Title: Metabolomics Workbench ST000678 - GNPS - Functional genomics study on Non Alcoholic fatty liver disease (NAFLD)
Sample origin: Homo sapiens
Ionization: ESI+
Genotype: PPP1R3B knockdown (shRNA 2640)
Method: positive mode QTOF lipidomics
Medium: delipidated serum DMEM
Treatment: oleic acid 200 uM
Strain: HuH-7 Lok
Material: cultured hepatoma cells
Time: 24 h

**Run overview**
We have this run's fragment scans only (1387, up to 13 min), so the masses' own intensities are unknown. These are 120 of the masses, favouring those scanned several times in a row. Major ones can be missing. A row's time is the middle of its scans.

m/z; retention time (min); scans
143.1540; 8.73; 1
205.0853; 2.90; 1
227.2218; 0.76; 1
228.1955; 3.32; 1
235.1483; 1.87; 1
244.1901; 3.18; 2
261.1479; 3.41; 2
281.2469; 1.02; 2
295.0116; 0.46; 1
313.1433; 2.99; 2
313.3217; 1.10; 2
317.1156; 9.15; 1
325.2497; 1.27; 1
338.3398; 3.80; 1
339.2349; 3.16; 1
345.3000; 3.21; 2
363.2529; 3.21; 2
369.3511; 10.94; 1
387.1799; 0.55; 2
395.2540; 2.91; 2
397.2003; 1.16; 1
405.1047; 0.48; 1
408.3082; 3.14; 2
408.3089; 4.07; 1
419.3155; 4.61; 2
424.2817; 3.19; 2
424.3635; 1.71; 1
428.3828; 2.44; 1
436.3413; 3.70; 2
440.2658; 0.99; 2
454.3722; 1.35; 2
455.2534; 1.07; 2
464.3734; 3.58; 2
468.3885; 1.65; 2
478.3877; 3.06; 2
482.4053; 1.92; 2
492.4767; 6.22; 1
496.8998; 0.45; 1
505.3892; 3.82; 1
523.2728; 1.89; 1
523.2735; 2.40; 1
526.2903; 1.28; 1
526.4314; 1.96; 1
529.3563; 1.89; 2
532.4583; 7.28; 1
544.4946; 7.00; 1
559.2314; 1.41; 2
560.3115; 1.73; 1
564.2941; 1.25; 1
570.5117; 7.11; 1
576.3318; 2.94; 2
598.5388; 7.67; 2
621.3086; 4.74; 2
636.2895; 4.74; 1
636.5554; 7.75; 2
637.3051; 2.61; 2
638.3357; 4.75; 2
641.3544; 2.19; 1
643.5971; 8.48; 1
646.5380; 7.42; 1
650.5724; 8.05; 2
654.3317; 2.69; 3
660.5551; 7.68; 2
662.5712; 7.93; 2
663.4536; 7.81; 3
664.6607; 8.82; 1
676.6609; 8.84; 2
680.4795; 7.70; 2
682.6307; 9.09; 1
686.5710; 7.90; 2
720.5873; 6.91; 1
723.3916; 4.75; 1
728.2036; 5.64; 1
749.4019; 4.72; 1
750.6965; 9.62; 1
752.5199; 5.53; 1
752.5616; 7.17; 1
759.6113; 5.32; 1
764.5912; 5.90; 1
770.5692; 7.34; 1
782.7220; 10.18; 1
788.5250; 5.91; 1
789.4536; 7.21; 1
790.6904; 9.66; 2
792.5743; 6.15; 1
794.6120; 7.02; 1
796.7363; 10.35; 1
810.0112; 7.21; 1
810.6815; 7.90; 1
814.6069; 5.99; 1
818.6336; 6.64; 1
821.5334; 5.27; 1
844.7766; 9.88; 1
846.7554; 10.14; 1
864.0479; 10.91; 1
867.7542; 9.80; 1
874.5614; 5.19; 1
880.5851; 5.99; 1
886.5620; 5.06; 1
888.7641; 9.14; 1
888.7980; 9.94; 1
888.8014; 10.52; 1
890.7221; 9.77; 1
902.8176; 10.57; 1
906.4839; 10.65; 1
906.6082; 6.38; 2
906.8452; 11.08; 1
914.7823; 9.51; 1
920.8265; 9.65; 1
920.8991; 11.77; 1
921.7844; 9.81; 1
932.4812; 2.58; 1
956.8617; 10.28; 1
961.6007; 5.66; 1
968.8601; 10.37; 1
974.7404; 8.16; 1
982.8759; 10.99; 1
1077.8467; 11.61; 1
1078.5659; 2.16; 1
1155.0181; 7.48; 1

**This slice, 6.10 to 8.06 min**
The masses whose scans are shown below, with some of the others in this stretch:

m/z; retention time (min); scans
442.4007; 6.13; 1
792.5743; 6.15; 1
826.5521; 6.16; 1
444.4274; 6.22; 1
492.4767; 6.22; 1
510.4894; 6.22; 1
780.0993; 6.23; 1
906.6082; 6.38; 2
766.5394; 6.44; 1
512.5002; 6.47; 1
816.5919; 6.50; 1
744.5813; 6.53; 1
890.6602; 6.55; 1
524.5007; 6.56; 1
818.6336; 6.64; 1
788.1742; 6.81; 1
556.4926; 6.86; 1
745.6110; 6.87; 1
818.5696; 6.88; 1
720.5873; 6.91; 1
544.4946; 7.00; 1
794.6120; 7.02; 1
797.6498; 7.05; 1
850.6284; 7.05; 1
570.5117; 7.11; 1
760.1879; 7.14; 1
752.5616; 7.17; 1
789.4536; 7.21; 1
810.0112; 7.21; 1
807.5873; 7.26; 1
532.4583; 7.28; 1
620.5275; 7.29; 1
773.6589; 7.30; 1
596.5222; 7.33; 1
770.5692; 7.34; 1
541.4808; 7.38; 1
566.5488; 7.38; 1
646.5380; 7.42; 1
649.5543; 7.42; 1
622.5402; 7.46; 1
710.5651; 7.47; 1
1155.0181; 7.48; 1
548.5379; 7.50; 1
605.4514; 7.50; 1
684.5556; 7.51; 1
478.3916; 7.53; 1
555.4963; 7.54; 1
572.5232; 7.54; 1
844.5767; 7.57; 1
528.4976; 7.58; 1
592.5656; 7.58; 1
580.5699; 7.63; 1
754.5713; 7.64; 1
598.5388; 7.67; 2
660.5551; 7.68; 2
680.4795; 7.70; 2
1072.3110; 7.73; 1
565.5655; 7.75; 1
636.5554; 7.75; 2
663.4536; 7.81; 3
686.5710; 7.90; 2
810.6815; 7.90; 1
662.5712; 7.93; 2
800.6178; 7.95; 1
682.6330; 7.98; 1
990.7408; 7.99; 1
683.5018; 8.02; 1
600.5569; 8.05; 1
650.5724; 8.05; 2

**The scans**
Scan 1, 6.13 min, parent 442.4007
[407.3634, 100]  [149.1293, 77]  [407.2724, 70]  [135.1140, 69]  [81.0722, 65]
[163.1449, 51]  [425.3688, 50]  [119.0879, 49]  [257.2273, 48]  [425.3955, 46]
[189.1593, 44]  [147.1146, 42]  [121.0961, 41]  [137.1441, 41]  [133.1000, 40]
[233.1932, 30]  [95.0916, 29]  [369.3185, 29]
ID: Losses from the precursor: H2O + NH3 to 407.3634. Low-mass fragments fit 121.0961 C4H13N2O2+. Formula: undetermined. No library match.

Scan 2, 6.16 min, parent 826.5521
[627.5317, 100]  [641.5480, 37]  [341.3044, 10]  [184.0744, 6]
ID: Ion formula probably C45H81NO10P+. Estimated probability 0.83.
Peaks: 341.3044: C21H41O3+ | 627.5317: C41H71O4+ | 641.5480: C42H73O4+

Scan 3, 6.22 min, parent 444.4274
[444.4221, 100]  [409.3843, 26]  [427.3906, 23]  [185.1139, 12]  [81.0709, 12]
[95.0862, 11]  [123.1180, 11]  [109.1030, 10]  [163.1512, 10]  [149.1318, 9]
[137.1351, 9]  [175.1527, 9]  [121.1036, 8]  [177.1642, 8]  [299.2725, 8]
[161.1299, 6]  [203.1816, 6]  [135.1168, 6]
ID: Low-mass fragments fit 149.1318 C11H17+, 135.1168 C10H15+, 95.0862 C7H11+. Formula: undetermined. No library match.

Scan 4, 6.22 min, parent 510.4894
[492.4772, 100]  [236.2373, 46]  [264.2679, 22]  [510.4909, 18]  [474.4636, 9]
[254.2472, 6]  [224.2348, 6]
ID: Tentatively the lipid Cer 32:1;O2 (C32H63NO3, [M+H]+). Estimated probability 0.65.
Peaks: 236.2373: C16H30N+ | 254.2472: C16H32NO+ | 264.2679: C18H34N+ | 474.4636: C32H60NO+ | 492.4772: C32H62NO2+ | 510.4909: C32H64NO3+ (precursor)

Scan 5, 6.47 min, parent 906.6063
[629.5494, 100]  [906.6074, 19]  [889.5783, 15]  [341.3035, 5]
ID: C47H89NO13P+; most likely C47H85O13P as [M+NH4]+. No structure assigned. Estimated probability 0.82.
Peaks: 341.3035: C21H41O3+ | 629.5494: C41H73O4+ | 889.5783: C47H86O13P+ | 906.6074: C47H89NO13P+ (precursor)

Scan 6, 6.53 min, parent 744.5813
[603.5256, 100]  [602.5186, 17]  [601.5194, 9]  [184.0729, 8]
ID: Ion formula probably C42H81NO7P+. The selected precursor is its M+2 isotope peak. Estimated probability 0.54.

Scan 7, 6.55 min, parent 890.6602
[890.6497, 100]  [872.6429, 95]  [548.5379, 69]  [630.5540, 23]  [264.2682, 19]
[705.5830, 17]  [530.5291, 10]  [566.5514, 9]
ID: Tentatively the lipid Hex2Cer 36:1;O2 (C48H91NO13, [M+H]+). Estimated probability 0.65.
Peaks: 264.2682: C18H34N+ | 530.5291: C36H68NO+ | 548.5379: C36H70NO2+ | 566.5514: C36H72NO3+ | 630.5540: C41H74O4+• | 705.5830: C40H81O9+ | 872.6429: C48H90NO12+ | 890.6497: C48H92NO13+ (precursor)

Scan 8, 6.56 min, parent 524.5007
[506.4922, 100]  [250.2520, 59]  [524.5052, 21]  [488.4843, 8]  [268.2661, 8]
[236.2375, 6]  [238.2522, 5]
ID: Tentatively the lipid Cer 33:1;O2 (C33H65NO3, [M+H]+). Estimated probability 0.52.
Peaks: 236.2375: C16H30N+ | 238.2522: C16H32N+ | 250.2520: C17H32N+ | 488.4843: C33H62NO+ | 506.4922: C33H64NO2+ | 524.5052: C33H66NO3+ (precursor)

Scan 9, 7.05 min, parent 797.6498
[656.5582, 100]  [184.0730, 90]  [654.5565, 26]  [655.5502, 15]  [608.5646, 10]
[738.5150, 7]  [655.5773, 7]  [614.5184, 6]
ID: Ion formula probably C46H90N2O6P+. Estimated probability 0.90.
Peaks: 184.0730: C5H15NO4P+ | 654.5565: C39H77NO4P+ | 655.5502: C38H76N2O4P+ | 655.5773: C40H80O4P+

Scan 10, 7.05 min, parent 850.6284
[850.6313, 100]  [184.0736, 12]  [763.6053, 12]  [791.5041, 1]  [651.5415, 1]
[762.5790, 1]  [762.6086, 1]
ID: Ion formula probably C49H89NO8P+. Estimated probability 0.87.
Peaks: 184.0736: C5H15NO4P+ | 762.5790: C45H81NO6P+ | 850.6313: C49H89NO8P+ (precursor)

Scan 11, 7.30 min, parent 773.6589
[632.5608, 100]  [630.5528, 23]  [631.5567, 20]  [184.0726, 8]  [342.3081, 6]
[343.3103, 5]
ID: Ion formula probably C44H89N2O8+. Another ion of the same compound would help confirm this. Estimated probability 0.66.
Peaks: 343.3103: C23H39N2+

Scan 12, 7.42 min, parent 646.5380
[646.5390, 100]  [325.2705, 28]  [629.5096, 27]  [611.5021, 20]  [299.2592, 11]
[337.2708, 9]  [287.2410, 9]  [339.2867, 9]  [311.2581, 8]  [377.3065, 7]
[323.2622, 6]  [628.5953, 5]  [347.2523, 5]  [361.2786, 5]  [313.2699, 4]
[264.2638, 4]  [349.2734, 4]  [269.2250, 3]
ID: Ion formula probably C40H72NO5+. Estimated probability 0.82.
Peaks: 269.2250: C20H29+ | 299.2592: C18H35O3+ | 311.2581: C19H35O3+ | 323.2622: C23H33N+• | 349.2734: C22H37O3+ | 377.3065: C24H41O3+ | 611.5021: C40H67O4+ | 629.5096: C40H69O5+ | 646.5390: C40H72NO5+ (precursor)

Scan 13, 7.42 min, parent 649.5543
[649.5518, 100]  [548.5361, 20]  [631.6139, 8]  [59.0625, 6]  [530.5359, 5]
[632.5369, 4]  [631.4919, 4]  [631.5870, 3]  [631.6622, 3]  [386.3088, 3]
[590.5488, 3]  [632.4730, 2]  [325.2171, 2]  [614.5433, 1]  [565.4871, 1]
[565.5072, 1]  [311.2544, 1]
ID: Likely inorganic or metal-containing ion. Estimated probability 0.65.

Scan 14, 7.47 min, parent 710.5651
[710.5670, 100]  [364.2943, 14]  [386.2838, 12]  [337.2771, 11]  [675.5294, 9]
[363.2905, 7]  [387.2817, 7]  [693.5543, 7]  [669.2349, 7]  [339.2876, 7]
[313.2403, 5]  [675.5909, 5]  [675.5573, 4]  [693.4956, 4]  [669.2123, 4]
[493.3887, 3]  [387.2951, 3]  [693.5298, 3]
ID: Losses from the precursor: H2O + NH3 to 675.5294. Formula: undetermined. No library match.

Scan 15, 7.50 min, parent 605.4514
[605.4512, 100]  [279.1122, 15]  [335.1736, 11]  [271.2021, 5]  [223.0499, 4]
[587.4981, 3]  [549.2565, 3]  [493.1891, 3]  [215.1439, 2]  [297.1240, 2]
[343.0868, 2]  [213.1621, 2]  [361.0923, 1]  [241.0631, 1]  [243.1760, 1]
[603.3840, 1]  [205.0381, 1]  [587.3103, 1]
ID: Ranked ion formulas (unconfirmed): C35H61N2O6+, score 0.24. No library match.

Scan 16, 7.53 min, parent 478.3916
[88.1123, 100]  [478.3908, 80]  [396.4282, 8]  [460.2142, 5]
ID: Ion formula probably C29H52NO4+. This scan alone may not settle the call. Estimated probability 0.72.
Peaks: 88.1123: C5H14N+ | 478.3908: C29H52NO4+ (precursor)

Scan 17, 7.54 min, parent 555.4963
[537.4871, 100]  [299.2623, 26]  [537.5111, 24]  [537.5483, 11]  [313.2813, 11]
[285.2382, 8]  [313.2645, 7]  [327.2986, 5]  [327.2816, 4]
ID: Ion formula probably C34H67O5+.
Peaks: 537.4871: C34H65O4+

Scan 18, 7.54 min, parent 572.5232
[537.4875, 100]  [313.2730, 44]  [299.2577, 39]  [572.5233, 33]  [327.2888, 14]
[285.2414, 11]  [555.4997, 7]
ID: diacylglycerol; DG 15:0_16:0; C34H66O5; [M+NH4]+. Branching and the place of the chain on the backbone are not determined.
Peaks: 285.2414: C17H33O3+ | 299.2577: C18H35O3+ | 313.2730: C19H37O3+ | 327.2888: C20H39O3+ | 537.4875: C34H65O4+ | 555.4997: C34H67O5+ | 572.5233: C34H70NO5+ (precursor)

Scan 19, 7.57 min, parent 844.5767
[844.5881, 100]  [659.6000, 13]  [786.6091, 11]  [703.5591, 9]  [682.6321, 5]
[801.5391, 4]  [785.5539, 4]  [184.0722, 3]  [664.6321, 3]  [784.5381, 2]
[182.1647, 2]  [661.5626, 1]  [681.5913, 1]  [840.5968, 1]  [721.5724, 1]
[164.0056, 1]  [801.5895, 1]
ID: Ion formula probably C47H84NNaO8P+. Another ion of the same compound would help confirm this.

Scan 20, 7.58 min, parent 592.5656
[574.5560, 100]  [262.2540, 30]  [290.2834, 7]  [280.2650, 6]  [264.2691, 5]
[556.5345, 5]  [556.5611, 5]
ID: Tentatively the lipid Cer 38:2;O2 (C38H73NO3, [M+H]+). Estimated probability 0.58.
Peaks: 262.2540: C18H32N+ | 264.2691: C18H34N+ | 290.2834: C20H36N+ | 574.5560: C38H72NO2+

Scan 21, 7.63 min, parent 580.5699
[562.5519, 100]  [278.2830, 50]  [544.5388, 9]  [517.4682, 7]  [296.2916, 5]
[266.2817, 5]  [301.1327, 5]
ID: Tentatively the lipid Cer 37:1;O2 (C37H73NO3, [M+H]+). Estimated probability 0.57.
Peaks: 278.2830: C19H36N+ | 562.5519: C37H72NO2+

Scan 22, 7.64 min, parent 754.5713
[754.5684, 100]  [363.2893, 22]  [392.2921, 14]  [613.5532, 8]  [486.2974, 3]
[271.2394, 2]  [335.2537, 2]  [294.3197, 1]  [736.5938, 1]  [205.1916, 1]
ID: Tentatively the lipid PE O-38:4 (C43H80NO7P, [M+H]+). Estimated probability 0.60.
Peaks: 363.2893: C23H39O3+ | 486.2974: C25H45NO6P+ | 613.5532: C41H73O3+ | 754.5684: C43H81NO7P+ (precursor)

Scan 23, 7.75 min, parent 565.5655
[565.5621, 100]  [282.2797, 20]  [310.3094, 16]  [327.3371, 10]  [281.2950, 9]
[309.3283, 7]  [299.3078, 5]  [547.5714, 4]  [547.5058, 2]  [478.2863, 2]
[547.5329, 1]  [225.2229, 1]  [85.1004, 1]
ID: Likely N-[2-(hexadecanoylamino)ethyl]octadecanamide, CCCCCCCCCCCCCCCCCC(=O)NCCNC(=O)CCCCCCCCCCCCCCC or a close isomer (C36H72N2O2, [M+H]+). Estimated probability 0.72.
Peaks: 85.1004: C6H13+ | 281.2950: C18H37N2+ | 282.2797: C18H36NO+ | 310.3094: C20H40NO+ | 327.3371: C20H43N2O+ | 565.5621: C36H73N2O2+ (precursor)

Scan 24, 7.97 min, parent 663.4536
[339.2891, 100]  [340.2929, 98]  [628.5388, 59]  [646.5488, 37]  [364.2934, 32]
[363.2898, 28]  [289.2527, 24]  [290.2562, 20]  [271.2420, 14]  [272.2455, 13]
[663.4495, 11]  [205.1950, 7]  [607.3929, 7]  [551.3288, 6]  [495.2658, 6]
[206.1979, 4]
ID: C42H64O4P+; most likely C42H63O4P as [M+H]+. No structure assigned. Some main peaks are unassigned, so the spectrum may be mixed.

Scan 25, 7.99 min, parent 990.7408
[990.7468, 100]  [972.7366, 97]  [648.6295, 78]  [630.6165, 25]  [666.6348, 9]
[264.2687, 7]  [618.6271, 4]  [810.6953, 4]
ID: Formula: undetermined. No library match. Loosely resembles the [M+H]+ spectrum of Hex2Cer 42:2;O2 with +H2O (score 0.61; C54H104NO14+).

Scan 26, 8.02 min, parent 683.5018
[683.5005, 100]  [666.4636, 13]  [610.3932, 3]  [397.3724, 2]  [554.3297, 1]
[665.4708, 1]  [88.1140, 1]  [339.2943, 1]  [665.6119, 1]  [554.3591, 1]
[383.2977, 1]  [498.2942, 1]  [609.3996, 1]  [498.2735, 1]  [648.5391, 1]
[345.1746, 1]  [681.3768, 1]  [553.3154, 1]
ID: Ion formula probably C41H72KO5+. Another ion of the same compound would help confirm this.

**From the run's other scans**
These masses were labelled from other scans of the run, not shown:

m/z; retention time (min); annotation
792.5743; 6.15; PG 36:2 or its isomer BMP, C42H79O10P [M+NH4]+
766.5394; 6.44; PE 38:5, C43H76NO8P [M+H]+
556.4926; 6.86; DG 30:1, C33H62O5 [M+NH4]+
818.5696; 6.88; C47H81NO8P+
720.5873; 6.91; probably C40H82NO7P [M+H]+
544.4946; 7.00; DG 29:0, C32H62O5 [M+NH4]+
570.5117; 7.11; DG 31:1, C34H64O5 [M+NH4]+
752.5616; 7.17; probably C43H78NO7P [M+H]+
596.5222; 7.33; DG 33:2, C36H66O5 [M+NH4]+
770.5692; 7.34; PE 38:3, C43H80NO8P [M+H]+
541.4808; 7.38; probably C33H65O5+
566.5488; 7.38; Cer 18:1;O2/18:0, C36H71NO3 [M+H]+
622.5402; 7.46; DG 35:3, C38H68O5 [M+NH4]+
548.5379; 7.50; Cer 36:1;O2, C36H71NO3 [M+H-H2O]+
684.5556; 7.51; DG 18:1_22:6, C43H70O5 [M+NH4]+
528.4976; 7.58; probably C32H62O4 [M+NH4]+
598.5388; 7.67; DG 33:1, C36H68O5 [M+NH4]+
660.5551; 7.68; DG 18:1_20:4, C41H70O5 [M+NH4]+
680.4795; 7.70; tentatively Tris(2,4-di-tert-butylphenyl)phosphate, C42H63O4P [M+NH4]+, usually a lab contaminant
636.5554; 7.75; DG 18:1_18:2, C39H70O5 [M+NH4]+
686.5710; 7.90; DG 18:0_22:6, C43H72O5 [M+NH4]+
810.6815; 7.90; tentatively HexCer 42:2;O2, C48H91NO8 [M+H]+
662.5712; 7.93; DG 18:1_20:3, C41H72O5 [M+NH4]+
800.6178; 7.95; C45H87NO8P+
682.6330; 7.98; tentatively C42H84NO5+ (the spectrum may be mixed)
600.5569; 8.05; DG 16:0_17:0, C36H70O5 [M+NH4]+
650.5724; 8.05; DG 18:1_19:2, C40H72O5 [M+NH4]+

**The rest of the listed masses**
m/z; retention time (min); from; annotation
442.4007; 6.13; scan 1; unassigned
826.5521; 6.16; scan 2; tentatively C45H81NO10P+
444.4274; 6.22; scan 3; unassigned
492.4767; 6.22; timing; probably [M+H-H2O]+ of the molecule that gives 510.4894 (tentatively Cer 32:1;O2)
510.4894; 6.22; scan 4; tentatively Cer 32:1;O2, C32H63NO3 [M+H]+
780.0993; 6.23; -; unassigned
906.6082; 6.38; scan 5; probably C47H85O13P [M+NH4]+
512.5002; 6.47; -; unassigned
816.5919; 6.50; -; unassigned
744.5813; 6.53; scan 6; perhaps an isotope peak of C42H81NO7P+
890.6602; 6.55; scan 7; tentatively Hex2Cer 36:1;O2, C48H91NO13 [M+H]+
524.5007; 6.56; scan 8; tentatively Cer 33:1;O2, C33H65NO3 [M+H]+
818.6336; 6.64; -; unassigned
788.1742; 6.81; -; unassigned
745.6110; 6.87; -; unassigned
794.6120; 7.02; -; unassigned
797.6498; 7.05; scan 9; tentatively C46H90N2O6P+
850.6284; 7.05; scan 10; tentatively C49H89NO8P+
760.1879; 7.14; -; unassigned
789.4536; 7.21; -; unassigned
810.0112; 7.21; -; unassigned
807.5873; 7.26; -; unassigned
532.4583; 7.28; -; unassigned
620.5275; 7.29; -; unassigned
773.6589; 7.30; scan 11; tentatively C44H89N2O8+
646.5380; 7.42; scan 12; tentatively C40H72NO5+
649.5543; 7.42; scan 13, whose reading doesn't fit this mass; unassigned
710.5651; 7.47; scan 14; unassigned
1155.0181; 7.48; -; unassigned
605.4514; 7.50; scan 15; unassigned
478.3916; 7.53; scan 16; tentatively C29H52NO4+
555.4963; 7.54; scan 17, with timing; probably [M+H]+ of the molecule that gives 572.5232 (DG 15:0_16:0)
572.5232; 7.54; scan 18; DG 15:0_16:0, C34H66O5 [M+NH4]+
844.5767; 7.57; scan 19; tentatively C47H84NNaO8P+
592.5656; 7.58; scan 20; tentatively Cer 38:2;O2, C38H73NO3 [M+H]+
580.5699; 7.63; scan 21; tentatively Cer 37:1;O2, C37H73NO3 [M+H]+
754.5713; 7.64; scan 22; tentatively PE O-38:4, C43H80NO7P [M+H]+
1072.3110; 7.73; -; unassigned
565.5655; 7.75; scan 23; likely N-[2-(hexadecanoylamino)ethyl]octadecanamide or an isomer, C36H72N2O2 [M+H]+, usually a lab contaminant
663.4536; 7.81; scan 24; probably C42H63O4P [M+H]+ (the spectrum may be mixed)
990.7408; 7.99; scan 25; unassigned
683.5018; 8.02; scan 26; tentatively C41H72KO5+

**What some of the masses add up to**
- At 6.22 min, 2 masses probably come from one molecule, tentatively Cer 32:1;O2 (C32H63NO3): 510.4894 [M+H]+ and 492.4767 [M+H-H2O]+.
- At 7.54 min, 2 masses probably come from one molecule, DG 15:0_16:0 (C34H66O5): 572.5232 [M+NH4]+ and 555.4963 [M+H]+.